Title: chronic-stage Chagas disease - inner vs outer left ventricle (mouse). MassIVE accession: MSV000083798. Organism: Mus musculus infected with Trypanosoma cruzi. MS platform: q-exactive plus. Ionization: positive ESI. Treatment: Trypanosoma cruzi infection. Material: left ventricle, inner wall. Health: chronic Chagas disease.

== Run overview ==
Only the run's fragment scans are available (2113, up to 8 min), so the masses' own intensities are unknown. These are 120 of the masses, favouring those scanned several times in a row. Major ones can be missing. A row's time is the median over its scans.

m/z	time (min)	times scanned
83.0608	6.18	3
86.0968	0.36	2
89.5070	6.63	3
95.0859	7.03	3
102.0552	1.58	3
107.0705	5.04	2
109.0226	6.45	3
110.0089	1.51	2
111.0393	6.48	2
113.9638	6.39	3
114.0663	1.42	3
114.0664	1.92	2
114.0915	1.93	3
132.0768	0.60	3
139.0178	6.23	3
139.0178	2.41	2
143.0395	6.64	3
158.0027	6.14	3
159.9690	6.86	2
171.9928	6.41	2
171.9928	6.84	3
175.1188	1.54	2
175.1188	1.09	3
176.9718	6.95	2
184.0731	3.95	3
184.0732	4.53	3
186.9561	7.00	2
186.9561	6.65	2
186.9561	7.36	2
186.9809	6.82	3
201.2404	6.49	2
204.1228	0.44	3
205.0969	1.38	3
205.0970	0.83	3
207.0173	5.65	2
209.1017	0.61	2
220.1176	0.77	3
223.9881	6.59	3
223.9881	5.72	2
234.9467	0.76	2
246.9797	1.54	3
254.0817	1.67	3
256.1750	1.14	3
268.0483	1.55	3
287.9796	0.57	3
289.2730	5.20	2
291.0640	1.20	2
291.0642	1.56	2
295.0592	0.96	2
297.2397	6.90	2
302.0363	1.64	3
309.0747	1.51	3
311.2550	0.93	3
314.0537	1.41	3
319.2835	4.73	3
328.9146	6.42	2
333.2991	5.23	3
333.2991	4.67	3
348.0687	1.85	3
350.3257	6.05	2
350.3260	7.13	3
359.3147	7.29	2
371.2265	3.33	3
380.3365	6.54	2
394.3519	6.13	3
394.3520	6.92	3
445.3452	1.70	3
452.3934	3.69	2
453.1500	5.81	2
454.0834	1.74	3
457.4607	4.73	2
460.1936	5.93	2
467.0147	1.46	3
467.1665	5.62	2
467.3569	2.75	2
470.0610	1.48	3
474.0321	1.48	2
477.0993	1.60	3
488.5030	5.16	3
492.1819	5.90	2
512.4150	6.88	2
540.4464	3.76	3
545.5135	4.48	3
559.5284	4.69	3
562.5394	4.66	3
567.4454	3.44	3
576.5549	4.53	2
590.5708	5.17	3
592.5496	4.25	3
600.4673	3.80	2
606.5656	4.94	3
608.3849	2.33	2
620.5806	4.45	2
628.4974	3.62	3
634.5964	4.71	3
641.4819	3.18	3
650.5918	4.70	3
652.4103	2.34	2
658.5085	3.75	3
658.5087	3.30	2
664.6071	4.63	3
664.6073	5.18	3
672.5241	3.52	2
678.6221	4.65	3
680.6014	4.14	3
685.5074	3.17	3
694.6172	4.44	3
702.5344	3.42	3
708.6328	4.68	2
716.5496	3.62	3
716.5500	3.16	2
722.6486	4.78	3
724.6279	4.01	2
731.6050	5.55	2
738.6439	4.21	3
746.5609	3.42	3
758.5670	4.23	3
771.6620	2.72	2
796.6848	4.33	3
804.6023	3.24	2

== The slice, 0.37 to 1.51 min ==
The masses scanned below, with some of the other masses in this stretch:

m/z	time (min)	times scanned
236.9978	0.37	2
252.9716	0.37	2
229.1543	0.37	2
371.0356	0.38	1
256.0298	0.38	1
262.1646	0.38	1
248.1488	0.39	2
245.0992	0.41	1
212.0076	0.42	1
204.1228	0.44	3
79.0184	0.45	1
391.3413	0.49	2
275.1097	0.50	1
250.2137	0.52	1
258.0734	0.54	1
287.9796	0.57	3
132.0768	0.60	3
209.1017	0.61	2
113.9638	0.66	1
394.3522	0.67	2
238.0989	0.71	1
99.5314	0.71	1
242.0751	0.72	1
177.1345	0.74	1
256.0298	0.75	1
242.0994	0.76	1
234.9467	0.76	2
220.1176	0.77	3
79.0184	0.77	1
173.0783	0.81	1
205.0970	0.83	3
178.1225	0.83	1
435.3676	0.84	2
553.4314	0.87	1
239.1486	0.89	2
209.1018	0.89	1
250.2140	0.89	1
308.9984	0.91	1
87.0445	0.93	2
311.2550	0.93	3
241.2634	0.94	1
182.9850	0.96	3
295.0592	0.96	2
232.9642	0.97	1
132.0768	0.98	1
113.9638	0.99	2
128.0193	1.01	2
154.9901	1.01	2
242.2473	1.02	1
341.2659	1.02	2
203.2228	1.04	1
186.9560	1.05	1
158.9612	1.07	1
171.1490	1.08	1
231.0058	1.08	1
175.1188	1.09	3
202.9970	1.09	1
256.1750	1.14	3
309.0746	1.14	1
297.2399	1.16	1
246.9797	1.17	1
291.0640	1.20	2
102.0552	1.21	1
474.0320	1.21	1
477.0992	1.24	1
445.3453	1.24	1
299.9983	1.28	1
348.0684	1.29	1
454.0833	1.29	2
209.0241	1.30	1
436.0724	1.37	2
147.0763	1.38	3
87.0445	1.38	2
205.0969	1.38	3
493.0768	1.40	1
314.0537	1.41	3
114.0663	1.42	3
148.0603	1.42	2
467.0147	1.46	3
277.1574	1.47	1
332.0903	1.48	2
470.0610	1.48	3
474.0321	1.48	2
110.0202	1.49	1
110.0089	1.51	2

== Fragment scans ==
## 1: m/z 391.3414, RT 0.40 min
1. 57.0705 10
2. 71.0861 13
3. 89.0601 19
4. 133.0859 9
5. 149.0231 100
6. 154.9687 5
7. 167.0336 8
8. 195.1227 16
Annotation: Ion C22H47O5+, likely [M+H]+ of C22H46O5; structure open.

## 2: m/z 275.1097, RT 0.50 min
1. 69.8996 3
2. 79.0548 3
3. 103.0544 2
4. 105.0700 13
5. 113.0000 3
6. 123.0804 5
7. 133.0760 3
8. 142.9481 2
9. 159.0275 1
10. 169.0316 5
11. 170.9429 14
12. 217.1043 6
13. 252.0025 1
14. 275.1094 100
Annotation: Ion C16H19O2S+, likely [M+H]+ of C16H18O2S; structure open.
Chance of each structure for C16H18O2S [M+H]+: 4-(3,4-dimethylphenyl)sulfonyl-1,2-dimethylbenzene, Cc1ccc(S(=O)(=O)c2ccc(C)c(C)c2)cc1C, p=17%; 1-(3,5-dimethylphenyl)sulfonyl-3,5-dimethylbenzene, Cc1cc(C)cc(S(=O)(=O)c2cc(C)cc(C)c2)c1, p=8%; not listed, p=75%
Peak assignments: 79.0548 = C6H7+; 103.0544 = C8H7+; 105.0700 = C8H9+; 123.0804 = C8H11O+; 159.0275 = C10H7S+; 169.0316 = C8H9O2S+; 217.1043 = C14H17S+ (C2H2O2 lost); 275.1094 = precursor

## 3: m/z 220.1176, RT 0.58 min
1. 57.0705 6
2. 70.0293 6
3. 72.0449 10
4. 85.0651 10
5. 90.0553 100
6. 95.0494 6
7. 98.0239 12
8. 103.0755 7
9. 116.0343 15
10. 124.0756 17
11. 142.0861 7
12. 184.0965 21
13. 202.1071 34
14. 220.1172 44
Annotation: Neutral formula C9H17NO5 ([M+H]+); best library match pantothenic acid, SMILES CC(C)(CO)C(O)C(=O)NCCC(=O)O.
Peak assignments: 57.0705 = C4H9+; 70.0293 = C3H4NO+; 72.0449 = C3H6NO+; 85.0651 = C5H9O+; 90.0553 = C3H8NO2+; 95.0494 = C6H7O+; 98.0239 = C4H4NO2+; 103.0755 = C5H11O2+ (piece *C(O)C(C)(C)CO); 116.0343 = C4H6NO3+ (piece *C(=O)NCCC(=O)O); 124.0756 = C7H10NO+; 142.0861 = C7H12NO2+ (C2H6O3 lost); 184.0965 = C9H14NO3+ (2 H2O lost); 202.1071 = C9H16NO4+ (H2O lost); 220.1172 = precursor

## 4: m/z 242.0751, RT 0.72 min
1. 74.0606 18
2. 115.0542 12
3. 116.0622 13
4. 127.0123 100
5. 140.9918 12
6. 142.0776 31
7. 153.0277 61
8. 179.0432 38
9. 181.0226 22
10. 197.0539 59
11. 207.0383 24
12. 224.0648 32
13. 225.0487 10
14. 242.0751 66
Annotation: Losses from the precursor: NH3 to 225.0487, H2O to 224.0648, H2O + NH3 to 207.0383, CH3NO to 197.0539. Small ions: 115.0542 C9H7+, 74.0606 C3H8NO+.

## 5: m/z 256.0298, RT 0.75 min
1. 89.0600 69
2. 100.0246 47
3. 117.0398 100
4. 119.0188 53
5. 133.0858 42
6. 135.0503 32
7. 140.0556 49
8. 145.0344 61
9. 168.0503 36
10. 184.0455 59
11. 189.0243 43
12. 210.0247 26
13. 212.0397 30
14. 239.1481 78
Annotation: Losses from the precursor: CO2 to 212.0397, CH2O2 to 210.0247.

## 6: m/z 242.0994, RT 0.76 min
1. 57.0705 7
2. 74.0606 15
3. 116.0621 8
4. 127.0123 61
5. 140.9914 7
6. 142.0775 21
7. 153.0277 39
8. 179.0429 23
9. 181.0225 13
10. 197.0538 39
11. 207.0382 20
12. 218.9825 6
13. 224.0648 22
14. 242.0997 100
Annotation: Appears at about the same time as scan 3, and together they fit one molecule, C9H17NO5, as [M+H]+ there and [M+Na]+ here. That would make the ion C9H17NNaO5+.

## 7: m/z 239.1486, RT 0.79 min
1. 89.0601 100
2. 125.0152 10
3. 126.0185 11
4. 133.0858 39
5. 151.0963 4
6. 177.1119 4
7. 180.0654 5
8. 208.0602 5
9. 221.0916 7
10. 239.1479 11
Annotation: Likely pentaethylene glycol, OCCOCCOCCOCCOCCO or a close isomer (C10H22O6, [M+H]+).
Chance of each structure for C10H22O6 [M+H]+: pentaethylene glycol, OCCOCCOCCOCCOCCO, p=41%; not listed, p=59%
Peak assignments: 89.0601 = C4H9O2+; 239.1479 = precursor

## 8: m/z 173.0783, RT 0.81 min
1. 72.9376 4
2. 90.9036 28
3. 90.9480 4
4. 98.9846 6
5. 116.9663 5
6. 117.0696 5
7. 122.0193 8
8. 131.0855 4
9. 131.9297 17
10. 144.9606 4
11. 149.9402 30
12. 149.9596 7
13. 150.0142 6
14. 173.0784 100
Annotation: Reads as inorganic or metal-containing ion. This scan alone may not settle the call.

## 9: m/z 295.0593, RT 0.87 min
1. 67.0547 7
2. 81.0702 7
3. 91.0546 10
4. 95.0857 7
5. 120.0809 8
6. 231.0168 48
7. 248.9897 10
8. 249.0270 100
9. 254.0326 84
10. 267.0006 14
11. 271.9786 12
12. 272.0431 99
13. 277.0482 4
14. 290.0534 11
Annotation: Small ions: 120.0809 C8H10N+, 95.0857 C7H11+, 91.0546 C7H7+, 81.0702 C6H9+, 67.0547 C5H7+.

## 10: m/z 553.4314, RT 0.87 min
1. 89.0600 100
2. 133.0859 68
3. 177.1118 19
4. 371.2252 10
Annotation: Ion C29H61O9+, likely [M+H]+ of C29H60O9; structure open.
Chance of each structure for C29H60O9 [M+H]+: CCCCCCCCCCCC(C)OCCOCCOCCOCCOCCOCCOCCOCCO, p=14%; CCCCCCCCCCCCCOCCOCCOCCOCCOCCOCCOCCOCCO, p=11%; not listed, p=75%
Peak assignments: 89.0600 = C4H9O2+

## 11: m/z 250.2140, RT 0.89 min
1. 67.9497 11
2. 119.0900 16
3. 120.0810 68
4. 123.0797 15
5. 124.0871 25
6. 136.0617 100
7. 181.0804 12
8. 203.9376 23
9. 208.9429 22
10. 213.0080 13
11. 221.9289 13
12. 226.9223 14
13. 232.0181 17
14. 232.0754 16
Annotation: The ion is C14H29NNaO+. This ion alone may not settle the call.

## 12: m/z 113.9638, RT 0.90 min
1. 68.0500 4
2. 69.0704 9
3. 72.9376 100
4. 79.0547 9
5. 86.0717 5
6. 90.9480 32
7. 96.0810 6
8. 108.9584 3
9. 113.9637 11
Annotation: Likely iron adduct ion: FeC2H4NO+.

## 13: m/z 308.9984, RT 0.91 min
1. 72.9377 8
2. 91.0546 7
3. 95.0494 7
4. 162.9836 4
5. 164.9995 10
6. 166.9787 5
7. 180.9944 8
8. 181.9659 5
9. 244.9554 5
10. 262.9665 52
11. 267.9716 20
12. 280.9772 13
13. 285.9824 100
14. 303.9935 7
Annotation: Reads as inorganic or metal-containing ion.

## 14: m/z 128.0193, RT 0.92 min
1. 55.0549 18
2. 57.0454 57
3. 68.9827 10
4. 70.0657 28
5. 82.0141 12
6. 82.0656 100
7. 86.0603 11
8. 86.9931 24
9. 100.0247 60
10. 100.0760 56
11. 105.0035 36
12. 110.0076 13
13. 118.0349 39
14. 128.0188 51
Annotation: Likely magnesium adduct ion: MgC3H6NO3+. This scan alone may not settle the call.

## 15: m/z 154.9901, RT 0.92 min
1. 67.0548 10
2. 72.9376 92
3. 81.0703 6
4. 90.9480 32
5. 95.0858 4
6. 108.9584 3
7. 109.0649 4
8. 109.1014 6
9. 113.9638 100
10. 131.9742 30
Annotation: Reads as inorganic or metal-containing ion.

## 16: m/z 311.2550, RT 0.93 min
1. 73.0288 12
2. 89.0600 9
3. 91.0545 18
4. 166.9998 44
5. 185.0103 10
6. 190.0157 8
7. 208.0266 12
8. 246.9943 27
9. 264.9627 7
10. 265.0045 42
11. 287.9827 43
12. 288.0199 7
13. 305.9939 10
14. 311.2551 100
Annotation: Small ions: 91.0545 C7H7+, 89.0600 C4H9O2+, 73.0288 C3H5O2+. Often a marker: 91.0545 (benzyl or tropylium), 89.0600 (polyethylene glycol unit); isomers are possible.

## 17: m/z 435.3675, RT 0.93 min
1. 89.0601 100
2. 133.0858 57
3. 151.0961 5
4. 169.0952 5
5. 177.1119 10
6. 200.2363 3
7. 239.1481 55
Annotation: Tentatively CCCCCCCCCCCCCCOCCOCCOCCOCCOCCO or a related isomer (C24H50O6, [M+H]+). Likely class: Organooxygen compounds.
Chance of each structure for C24H50O6 [M+H]+: CCCCCCCCCCCCCCOCCOCCOCCOCCOCCO, p=33%; CCCCCCCCCCCCC(C)OCCOCCOCCOCCOCCO (in silico), p=3%; not listed, p=64%
Peak assignments: 151.0961 = C6H15O4+; 239.1481 = C10H23O6+

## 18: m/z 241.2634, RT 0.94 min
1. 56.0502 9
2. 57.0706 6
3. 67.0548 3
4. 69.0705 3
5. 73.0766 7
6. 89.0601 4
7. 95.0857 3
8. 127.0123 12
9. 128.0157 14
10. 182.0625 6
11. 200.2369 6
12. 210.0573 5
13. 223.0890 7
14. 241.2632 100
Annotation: Small ions: 73.0766 C3H9N2+, 69.0705 C5H9+, 57.0706 C4H9+, 56.0502 C3H6N+.

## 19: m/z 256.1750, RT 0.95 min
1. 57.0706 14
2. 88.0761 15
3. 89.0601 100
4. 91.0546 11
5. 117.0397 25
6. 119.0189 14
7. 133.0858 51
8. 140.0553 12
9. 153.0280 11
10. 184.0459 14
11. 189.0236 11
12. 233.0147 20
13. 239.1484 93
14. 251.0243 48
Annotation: [M+NH4]+ of C10H22O6; best candidate, uncertain: pentaethylene glycol, OCCOCCOCCOCCOCCO.
Chance of each structure for C10H22O6 [M+NH4]+: pentaethylene glycol, OCCOCCOCCOCCOCCO, p=54%; not listed, p=46%
Peak assignments: 57.0706 = C4H9+; 89.0601 = C4H9O2+; 91.0546 = C7H7+; 239.1484 = C10H23O6+ (NH3 lost)

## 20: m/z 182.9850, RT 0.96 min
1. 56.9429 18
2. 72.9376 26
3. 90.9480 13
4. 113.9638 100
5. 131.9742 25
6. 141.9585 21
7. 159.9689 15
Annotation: Reads as inorganic or metal-containing ion.

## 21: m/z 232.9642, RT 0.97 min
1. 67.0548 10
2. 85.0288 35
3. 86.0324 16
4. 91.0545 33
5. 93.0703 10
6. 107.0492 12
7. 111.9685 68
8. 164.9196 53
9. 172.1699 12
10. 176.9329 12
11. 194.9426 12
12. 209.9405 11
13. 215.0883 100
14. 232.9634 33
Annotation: No confident match or formula.

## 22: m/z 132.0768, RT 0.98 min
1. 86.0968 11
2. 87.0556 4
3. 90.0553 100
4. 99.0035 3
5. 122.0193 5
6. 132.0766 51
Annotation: Likely Creatine, CN(CC(=O)O)C(=N)N (C4H9N3O2, [M+H]+).
Chance of each structure for C4H9N3O2 [M+H]+: Creatine, CN(CC(=O)O)C(=N)N, p=87%; not listed, p=13%
Peak assignments: 87.0556 = C3H7N2O+ (CH3NO lost); 90.0553 = C3H8NO2+ (CH2N2 lost); 132.0766 = precursor

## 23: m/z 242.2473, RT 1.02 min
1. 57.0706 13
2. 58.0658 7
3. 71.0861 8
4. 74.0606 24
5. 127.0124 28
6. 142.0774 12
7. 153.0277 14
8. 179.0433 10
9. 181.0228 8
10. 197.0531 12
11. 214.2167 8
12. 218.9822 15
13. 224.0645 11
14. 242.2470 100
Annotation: Ion C15H32NO+, likely [M+H]+ of C15H31NO; structure open.

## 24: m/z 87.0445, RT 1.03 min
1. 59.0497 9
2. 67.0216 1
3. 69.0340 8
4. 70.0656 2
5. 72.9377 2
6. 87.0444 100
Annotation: Losses from the precursor: H2O to 69.0340, CO to 59.0497. Small ions: 69.0340 C4H5O+, 59.0497 C3H7O+.

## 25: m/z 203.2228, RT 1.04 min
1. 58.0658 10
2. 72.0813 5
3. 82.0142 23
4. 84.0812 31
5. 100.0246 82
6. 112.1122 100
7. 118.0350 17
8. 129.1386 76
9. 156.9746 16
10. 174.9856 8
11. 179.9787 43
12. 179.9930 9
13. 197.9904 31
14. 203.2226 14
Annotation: The ion is C10H27N4+. Much of the strong signal is not assigned to this ion.

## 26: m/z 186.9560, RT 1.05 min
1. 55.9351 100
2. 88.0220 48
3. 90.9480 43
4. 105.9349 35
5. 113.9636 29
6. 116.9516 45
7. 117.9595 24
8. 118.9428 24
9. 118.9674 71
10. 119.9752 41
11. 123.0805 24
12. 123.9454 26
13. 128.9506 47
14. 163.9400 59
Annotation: Reads as inorganic or metal-containing ion.

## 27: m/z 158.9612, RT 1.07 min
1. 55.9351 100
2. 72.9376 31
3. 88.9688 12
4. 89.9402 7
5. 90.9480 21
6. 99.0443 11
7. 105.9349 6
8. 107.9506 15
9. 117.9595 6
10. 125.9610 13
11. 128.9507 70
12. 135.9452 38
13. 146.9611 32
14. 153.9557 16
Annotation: Reads as inorganic or metal-containing ion.

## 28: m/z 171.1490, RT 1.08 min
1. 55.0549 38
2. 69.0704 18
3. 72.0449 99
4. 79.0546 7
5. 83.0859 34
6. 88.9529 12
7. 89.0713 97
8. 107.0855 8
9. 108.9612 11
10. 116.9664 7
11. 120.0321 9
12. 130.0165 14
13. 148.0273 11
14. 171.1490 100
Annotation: Ion C9H19N2O+, likely [M+H]+ of C9H18N2O; structure open.
Chance of each structure for C9H18N2O [M+H]+: 3-Cyclohexyl-1,1-dimethylurea, CN(C)C(=O)NC1CCCCC1, p=46%; not listed, p=54%
Peak assignments: 55.0549 = C4H7+; 69.0704 = C5H9+; 72.0449 = C3H6NO+ (C6H13N lost); 79.0546 = C6H7+; 83.0859 = C6H11+ (C3H8N2O lost); 89.0713 = C3H9N2O+ (C6H10 lost); 107.0855 = C8H11+; 171.1490 = precursor

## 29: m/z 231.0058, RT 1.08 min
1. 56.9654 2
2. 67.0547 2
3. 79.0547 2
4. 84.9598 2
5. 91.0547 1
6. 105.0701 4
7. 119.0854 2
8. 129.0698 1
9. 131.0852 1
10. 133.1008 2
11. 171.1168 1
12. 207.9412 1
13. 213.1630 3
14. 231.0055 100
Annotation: Small ions: 91.0547 C7H7+, 79.0547 C6H7+, 67.0547 C5H7+. Often a marker: 91.0547 (benzyl or tropylium); isomers are possible.

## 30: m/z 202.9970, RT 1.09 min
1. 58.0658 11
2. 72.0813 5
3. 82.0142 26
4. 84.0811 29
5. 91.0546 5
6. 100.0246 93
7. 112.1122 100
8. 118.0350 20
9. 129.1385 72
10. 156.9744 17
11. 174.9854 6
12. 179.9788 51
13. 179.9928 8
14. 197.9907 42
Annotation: No annotation.

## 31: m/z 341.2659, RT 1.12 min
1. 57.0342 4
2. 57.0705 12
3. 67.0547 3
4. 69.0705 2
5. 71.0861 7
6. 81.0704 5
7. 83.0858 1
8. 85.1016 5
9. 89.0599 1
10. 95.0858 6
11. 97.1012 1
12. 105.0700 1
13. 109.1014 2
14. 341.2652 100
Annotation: Tentative composition C18H38NaO4+. This ion alone may not settle the call.
Peak assignments: 57.0342 = C3H5O+; 57.0705 = C4H9+; 67.0547 = C5H7+; 69.0705 = C5H9+; 71.0861 = C5H11+; 81.0704 = C6H9+; 83.0858 = C6H11+; 85.1016 = C6H13+; 95.0858 = C7H11+; 97.1012 = C7H13+; 105.0700 = C8H9+; 109.1014 = C8H13+; 341.2652 = precursor

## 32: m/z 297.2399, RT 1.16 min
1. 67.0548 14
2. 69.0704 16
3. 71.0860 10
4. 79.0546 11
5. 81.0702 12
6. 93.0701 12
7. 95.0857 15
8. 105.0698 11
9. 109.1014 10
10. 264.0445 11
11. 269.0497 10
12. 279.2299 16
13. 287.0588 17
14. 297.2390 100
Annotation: Losses from the precursor: H2O to 279.2299. Small ions: 95.0857 C7H11+, 93.0701 C7H9+, 81.0702 C6H9+, 79.0546 C6H7+, 71.0860 C5H11+, 69.0704 C5H9+, 67.0548 C5H7+.

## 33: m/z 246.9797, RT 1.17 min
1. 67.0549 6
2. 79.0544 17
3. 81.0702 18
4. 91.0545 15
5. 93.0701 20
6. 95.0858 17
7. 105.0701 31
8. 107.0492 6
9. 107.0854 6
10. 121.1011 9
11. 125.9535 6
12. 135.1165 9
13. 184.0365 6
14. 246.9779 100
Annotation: Not annotated.

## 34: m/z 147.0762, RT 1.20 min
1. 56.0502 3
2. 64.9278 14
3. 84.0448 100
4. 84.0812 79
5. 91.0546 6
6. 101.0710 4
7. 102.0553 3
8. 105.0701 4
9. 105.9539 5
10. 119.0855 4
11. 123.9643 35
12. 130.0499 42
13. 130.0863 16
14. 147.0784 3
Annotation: Best structure, with high confidence: Glutamine, NC(=O)CCC(N)C(=O)O (C5H10N2O3, [M+H]+).

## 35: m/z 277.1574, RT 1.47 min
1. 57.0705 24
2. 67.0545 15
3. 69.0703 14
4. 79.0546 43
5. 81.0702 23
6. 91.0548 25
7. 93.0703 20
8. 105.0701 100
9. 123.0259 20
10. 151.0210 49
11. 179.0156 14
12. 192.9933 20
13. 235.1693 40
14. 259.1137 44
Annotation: Tentative composition C12H25N2O3S+. The call may need more than this one scan.
Chance of each structure for C12H24N2O3S [M+H]+: COC(=O)C(CC(C)C)NC(=O)C(N)CCSC (in silico), p=12%; not listed, p=88%
Peak assignments: 57.0705 = C4H9+; 67.0545 = C5H7+; 69.0703 = C5H9+; 79.0546 = C6H7+; 81.0702 = C6H9+; 91.0548 = C7H7+; 93.0703 = C7H9+; 105.0701 = C8H9+; 123.0259 = C7H7S+; 151.0210 = C8H7OS+

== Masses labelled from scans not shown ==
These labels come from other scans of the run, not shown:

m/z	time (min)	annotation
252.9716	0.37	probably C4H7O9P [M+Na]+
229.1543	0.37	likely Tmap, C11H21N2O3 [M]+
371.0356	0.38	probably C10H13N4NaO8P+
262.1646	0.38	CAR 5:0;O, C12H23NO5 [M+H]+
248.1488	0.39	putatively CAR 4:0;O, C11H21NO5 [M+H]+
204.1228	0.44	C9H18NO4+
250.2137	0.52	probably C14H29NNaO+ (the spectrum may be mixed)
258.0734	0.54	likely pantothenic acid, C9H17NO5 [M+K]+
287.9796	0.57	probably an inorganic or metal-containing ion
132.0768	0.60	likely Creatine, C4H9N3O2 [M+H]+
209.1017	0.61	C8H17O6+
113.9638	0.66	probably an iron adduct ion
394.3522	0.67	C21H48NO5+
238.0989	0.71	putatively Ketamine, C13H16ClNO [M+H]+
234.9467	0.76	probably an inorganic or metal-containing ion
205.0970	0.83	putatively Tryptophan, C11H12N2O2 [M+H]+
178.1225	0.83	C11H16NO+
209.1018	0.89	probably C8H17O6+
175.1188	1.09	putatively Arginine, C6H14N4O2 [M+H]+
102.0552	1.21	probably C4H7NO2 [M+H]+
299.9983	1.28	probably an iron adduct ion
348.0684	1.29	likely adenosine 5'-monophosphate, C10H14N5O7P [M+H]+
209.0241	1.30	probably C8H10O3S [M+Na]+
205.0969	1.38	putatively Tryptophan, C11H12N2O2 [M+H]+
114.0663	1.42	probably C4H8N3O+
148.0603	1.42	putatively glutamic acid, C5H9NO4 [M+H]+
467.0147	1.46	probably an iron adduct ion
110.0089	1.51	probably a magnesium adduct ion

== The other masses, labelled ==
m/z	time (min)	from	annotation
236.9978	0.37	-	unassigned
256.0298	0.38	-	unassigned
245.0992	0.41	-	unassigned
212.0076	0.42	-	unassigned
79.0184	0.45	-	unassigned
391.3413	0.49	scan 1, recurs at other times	probably C22H46O5 [M+H]+ (perhaps background, or a peak's tail)
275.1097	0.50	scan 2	probably C16H18O2S [M+H]+
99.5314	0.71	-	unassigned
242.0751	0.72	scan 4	unassigned
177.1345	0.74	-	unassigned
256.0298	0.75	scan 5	unassigned
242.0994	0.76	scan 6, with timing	probably [M+Na]+ of the molecule that gives 220.1176 (putatively pantothenic acid)
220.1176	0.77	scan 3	putatively pantothenic acid, C9H17NO5 [M+H]+
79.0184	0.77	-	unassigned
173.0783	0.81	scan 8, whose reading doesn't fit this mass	unassigned
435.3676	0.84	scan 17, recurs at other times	tentatively CCCCCCCCCCCCCCOCCOCCOCCOCCOCCO or an isomer, C24H50O6 [M+H]+, usually a lab contaminant (perhaps background, or a peak's tail)
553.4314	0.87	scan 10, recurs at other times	probably C29H60O9 [M+H]+ (perhaps background, or a peak's tail)
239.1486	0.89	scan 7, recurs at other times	likely pentaethylene glycol or an isomer, C10H22O6 [M+H]+, usually a lab contaminant (perhaps background, or a peak's tail)
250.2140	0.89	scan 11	probably C14H29NNaO+
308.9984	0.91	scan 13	probably an inorganic or metal-containing ion
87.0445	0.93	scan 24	unassigned
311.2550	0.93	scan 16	unassigned
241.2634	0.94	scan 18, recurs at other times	unassigned (perhaps background, or a peak's tail)
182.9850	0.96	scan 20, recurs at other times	probably an inorganic or metal-containing ion (perhaps background, or a peak's tail)
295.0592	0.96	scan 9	unassigned
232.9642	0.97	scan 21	unassigned
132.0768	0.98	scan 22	likely Creatine, C4H9N3O2 [M+H]+
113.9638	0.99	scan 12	probably an iron adduct ion
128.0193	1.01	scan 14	probably a magnesium adduct ion
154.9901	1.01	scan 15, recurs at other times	probably an inorganic or metal-containing ion (perhaps background, or a peak's tail)
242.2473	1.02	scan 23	probably C15H31NO [M+H]+
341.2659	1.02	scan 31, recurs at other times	tentatively C18H38NaO4+ (perhaps background, or a peak's tail)
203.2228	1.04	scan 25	probably C10H27N4+ (the spectrum may be mixed)
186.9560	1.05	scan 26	probably an inorganic or metal-containing ion
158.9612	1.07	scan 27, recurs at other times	probably an inorganic or metal-containing ion (perhaps background, or a peak's tail)
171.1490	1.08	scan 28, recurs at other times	probably C9H18N2O [M+H]+ (perhaps background, or a peak's tail)
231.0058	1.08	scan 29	unassigned
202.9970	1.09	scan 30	unassigned
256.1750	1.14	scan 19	tentatively pentaethylene glycol, C10H22O6 [M+NH4]+, usually a lab contaminant
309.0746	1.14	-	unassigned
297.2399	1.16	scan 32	unassigned
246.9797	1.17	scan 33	unassigned
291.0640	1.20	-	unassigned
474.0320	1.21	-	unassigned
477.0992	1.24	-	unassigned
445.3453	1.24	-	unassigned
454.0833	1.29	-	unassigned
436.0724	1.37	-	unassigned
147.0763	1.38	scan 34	likely Glutamine, C5H10N2O3 [M+H]+
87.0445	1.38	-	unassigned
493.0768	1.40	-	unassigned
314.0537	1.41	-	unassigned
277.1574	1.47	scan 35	tentatively C12H25N2O3S+
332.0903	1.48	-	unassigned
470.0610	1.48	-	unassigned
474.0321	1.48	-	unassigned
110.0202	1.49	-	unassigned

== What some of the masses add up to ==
- At 0.77 min, 2 masses probably come from one molecule, putatively pantothenic acid (C9H17NO5): 220.1176 [M+H]+ and 242.0994 [M+Na]+.